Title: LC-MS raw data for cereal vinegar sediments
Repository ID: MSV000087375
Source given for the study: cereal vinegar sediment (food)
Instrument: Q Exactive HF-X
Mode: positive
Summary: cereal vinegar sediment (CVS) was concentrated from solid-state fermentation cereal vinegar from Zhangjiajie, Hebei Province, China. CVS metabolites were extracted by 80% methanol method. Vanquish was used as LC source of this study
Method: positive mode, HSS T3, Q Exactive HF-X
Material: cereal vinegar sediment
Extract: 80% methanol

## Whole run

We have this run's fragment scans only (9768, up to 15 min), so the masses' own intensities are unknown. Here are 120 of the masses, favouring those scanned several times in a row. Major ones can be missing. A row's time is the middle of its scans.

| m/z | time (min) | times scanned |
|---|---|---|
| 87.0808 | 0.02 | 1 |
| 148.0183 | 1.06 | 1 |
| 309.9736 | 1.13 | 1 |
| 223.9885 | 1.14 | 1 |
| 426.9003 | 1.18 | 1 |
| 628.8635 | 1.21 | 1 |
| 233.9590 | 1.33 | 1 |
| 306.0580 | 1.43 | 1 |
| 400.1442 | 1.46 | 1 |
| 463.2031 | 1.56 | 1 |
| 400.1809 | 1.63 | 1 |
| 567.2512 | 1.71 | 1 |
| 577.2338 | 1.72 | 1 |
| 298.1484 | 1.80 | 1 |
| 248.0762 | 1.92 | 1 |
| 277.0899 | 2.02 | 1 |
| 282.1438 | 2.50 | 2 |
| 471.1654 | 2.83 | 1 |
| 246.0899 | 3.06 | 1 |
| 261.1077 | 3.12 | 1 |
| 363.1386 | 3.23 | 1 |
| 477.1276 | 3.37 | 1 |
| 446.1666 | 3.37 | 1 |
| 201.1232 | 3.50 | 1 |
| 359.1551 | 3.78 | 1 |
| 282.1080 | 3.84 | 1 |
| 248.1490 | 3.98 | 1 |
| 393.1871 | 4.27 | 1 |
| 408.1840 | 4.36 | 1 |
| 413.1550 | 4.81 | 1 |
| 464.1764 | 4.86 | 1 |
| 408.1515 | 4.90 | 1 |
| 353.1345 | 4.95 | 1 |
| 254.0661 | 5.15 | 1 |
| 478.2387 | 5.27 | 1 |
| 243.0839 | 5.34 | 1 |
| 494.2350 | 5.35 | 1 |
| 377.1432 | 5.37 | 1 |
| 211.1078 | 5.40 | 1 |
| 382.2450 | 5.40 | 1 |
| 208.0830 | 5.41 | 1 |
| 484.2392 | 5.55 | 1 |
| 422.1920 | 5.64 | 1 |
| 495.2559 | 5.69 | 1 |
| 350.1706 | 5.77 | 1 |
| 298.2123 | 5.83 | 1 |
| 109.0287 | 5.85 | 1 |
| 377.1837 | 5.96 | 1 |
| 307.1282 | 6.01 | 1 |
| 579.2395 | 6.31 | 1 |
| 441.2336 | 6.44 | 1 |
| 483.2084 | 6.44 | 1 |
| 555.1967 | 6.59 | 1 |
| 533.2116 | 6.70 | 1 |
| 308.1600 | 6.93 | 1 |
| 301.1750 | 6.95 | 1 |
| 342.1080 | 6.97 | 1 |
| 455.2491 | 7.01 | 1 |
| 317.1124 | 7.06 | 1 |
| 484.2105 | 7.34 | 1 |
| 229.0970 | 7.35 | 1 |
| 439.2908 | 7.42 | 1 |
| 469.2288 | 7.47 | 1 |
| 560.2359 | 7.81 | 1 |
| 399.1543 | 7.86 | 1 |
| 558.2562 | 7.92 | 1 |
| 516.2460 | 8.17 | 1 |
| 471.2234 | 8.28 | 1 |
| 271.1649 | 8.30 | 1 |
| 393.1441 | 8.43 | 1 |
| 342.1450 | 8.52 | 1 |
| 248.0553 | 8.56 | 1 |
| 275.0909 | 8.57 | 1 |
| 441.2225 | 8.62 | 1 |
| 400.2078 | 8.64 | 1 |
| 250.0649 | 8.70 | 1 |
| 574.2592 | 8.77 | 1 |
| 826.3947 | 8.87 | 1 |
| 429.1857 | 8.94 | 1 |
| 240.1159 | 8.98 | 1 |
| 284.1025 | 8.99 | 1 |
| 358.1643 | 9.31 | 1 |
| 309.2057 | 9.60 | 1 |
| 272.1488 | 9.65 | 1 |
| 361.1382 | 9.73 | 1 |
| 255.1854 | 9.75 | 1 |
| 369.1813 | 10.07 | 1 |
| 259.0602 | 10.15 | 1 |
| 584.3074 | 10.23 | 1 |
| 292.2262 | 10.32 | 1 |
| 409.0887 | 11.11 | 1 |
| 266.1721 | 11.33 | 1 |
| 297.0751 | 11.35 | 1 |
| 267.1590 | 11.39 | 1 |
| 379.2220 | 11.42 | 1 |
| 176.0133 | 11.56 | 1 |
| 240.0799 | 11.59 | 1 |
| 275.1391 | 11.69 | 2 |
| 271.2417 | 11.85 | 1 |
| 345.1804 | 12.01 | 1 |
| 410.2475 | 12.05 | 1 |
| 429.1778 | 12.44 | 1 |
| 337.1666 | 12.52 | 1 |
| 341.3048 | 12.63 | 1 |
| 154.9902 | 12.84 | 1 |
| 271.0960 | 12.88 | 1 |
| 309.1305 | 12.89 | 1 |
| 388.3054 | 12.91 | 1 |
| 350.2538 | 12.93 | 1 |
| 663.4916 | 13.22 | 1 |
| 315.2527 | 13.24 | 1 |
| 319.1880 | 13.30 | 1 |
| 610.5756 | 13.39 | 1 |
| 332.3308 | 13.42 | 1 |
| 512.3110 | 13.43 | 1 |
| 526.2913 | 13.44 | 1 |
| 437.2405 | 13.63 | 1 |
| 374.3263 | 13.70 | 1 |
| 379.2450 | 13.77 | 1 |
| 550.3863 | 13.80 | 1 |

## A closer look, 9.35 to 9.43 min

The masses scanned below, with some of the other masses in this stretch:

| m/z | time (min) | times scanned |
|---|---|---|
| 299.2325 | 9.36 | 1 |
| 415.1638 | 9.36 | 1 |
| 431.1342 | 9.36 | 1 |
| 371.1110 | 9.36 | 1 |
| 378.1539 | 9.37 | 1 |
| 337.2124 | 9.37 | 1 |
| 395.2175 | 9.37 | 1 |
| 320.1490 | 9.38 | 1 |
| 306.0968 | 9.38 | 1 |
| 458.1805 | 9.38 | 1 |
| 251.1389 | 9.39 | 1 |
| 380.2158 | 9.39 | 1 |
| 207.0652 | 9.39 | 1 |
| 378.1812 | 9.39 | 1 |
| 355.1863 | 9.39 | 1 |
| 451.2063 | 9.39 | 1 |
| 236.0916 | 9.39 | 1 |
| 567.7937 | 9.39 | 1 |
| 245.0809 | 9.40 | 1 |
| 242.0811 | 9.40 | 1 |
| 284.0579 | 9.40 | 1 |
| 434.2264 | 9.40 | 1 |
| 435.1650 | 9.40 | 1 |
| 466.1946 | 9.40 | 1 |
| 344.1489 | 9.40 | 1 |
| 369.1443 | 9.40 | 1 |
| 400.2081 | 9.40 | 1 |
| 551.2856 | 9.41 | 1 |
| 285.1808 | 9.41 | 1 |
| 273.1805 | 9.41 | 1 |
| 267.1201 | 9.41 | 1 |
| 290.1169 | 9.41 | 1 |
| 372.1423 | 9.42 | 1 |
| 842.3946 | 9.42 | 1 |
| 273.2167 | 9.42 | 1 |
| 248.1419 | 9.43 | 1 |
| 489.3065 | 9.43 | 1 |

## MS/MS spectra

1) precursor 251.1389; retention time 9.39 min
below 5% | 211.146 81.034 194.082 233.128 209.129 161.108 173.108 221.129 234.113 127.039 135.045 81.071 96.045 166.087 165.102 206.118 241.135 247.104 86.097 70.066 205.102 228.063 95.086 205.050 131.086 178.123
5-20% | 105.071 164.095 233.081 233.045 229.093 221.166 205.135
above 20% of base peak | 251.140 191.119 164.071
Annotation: Fragments: 205.135 C12H17N2O+, 194.082 C10H12NO3+, 191.119 C11H15N2O+, 164.071 C9H10NO2+, 105.071 C8H9+, 81.034 C5H5O+. Ion formula C13H19N2O3+; adduct and structure open.

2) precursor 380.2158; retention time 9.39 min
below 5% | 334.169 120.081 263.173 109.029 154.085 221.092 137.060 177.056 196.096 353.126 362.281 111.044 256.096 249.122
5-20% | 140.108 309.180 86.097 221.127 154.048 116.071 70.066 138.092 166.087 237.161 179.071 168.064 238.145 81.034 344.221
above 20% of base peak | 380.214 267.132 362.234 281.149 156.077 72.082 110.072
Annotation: Low-mass fragments fit 156.077 C6H10N3O2+, 140.108 C8H14NO+, 116.071 C5H10NO2+, 110.072 C5H8N3+, 72.082 C4H10N+. No formula scored well. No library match.

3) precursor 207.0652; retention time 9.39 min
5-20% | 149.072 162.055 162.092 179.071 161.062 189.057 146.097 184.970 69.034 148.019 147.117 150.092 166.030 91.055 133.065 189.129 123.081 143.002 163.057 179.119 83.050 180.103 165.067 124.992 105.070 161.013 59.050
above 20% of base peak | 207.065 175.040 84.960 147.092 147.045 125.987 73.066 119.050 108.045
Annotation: Mass differences fit CO to 179.071, CH4O to 175.040, CH2O2 to 161.062, C2H4O2 to 147.045. Ion formula C11H11O4+; adduct and structure open.

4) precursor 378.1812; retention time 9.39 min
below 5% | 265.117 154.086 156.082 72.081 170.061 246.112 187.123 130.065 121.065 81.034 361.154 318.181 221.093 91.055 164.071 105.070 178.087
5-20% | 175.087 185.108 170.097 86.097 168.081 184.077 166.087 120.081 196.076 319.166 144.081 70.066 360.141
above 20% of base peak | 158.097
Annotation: Fragment formulas: 175.087 C10H11N2O+, 158.097 C11H12N+. Ion C22H24N3O3+, likely [M+H]+ of C22H23N3O3; structure open.

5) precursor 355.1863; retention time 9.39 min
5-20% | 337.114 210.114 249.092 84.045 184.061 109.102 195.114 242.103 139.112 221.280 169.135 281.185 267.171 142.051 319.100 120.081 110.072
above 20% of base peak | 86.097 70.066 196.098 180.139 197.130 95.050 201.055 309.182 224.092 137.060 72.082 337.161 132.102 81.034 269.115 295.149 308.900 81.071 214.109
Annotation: Peaks explained: 196.098 C10H14NO3+, 86.097 C5H12N+, 70.066 C4H8N+. Ion formula probably C17H27N2O6+.

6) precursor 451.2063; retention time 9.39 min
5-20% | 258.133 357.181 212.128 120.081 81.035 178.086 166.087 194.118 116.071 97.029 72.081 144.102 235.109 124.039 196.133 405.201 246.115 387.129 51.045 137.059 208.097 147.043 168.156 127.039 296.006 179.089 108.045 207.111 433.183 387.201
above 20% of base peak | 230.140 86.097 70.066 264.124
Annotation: Low-mass fragments fit 120.081 C8H10N+, 116.071 C5H10NO2+, 97.029 C5H5O2+, 86.097 C5H12N+, 72.081 C4H10N+. No formula scored well. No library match.

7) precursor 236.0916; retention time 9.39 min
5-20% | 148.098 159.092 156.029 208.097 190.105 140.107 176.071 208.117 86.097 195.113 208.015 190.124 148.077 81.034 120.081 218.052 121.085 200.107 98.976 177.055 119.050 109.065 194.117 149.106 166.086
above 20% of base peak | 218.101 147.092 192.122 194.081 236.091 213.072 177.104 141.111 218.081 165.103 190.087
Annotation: Mass differences fit H2O to 218.081, CO to 208.097, C2H2O to 194.081, CH2O2 to 190.087. Ion formula C12H14NO4+; adduct and structure open. A better scan would help confirm this.

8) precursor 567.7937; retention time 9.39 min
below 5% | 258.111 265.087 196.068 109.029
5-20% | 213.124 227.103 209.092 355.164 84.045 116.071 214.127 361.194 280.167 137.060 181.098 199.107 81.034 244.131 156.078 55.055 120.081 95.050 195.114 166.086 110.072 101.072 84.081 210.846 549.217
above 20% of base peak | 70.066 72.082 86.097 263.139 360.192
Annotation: Low-mass fragments fit 156.078 C6H10N3O2+, 116.071 C5H10NO2+, 86.097 C5H12N+, 84.045 C4H6NO+, 81.034 C5H5O+. No formula scored well. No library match.

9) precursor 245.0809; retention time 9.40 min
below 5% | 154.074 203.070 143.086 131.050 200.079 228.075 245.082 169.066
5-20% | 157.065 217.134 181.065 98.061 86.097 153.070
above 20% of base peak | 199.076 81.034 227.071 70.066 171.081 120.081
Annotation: Mass differences fit H2O to 227.071, CH2O2 to 199.076, C2H2O3 to 171.081. Low-mass fragments fit 98.061 C5H8NO+, 86.097 C5H12N+, 81.034 C5H5O+, 70.066 C4H8N+. No formula scored well. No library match.

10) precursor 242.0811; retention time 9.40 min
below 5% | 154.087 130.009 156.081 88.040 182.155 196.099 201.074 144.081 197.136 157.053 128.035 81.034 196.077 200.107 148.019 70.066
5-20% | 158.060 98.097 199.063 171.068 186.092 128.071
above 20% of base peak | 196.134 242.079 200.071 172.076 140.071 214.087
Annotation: Mass differences fit CO to 214.087, C2H2O to 200.071. Low-mass fragments fit 140.071 C7H10NO2+, 128.071 C6H10NO2+, 98.097 C6H12N+. No formula scored well. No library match.

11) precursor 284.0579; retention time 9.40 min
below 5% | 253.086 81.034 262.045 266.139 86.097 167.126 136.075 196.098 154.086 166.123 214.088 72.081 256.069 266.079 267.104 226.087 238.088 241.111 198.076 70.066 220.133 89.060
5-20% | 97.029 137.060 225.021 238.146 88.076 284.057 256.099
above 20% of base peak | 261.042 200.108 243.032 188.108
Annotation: Low-mass fragments fit 97.029 C5H5O2+, 88.076 C4H10NO+. No formula scored well. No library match.

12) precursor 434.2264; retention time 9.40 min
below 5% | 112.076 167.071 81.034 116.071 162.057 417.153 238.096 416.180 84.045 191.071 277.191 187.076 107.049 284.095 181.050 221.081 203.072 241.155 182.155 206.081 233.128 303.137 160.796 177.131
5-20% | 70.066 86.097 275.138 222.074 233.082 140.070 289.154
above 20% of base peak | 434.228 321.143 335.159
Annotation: Low-mass fragments fit 116.071 C5H10NO2+, 112.076 C6H10NO+, 86.097 C5H12N+, 81.034 C5H5O+, 70.066 C4H8N+. No formula scored well. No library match.

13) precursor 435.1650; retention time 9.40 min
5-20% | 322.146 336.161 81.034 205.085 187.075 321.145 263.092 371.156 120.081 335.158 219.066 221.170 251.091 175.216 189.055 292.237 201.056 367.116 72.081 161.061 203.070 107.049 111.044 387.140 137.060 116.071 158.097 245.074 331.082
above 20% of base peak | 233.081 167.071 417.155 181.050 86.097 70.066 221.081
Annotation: Low-mass fragments fit 167.071 C9H11O3+, 120.081 C8H10N+, 86.097 C5H12N+, 81.034 C5H5O+, 72.081 C4H10N+. No formula scored well. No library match.

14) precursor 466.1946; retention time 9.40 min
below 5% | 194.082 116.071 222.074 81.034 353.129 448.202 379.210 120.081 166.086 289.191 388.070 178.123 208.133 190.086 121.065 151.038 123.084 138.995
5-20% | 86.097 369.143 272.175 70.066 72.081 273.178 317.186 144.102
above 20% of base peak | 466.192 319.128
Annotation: Low-mass fragments fit 116.071 C5H10NO2+, 86.097 C5H12N+, 81.034 C5H5O+, 72.081 C4H10N+, 70.066 C4H8N+. No formula scored well. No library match.

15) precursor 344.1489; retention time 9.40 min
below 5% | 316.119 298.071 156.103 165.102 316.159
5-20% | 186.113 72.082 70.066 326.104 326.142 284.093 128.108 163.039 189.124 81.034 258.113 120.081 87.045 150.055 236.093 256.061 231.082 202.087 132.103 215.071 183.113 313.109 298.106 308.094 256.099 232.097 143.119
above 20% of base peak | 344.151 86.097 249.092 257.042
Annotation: Ion formula probably C19H22NO5+.

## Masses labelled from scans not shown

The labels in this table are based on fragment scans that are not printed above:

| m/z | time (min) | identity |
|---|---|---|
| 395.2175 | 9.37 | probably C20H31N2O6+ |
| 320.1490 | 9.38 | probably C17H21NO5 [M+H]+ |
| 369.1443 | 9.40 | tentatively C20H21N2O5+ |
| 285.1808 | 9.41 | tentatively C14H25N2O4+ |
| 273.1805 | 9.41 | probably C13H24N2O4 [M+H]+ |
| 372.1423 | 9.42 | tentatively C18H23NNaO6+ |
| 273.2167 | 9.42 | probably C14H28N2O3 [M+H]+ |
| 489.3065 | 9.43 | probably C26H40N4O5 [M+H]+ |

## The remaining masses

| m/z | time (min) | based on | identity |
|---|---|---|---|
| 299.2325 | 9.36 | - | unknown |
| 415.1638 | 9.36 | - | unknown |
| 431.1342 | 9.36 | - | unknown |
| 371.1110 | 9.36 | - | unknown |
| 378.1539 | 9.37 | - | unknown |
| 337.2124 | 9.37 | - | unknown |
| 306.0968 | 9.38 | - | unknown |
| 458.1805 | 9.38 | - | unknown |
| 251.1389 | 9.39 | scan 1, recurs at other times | C13H19N2O3+ (perhaps background, or a peak's tail) |
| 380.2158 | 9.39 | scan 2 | unknown |
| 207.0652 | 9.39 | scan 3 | probably C11H11O4+ |
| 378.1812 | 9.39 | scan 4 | probably C22H23N3O3 [M+H]+ |
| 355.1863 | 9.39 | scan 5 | tentatively C17H27N2O6+ |
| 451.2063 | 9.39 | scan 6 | unknown |
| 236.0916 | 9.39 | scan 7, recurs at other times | probably C12H14NO4+ (perhaps background, or a peak's tail) |
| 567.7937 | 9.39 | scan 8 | unknown |
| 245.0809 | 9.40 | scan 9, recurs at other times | unknown (perhaps background, or a peak's tail) |
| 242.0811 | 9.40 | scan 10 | unknown |
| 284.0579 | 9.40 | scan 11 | unknown |
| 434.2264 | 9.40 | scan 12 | unknown |
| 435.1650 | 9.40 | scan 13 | unknown |
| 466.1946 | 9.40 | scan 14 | unknown |
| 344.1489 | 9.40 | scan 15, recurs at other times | tentatively C19H22NO5+ (perhaps background, or a peak's tail) |
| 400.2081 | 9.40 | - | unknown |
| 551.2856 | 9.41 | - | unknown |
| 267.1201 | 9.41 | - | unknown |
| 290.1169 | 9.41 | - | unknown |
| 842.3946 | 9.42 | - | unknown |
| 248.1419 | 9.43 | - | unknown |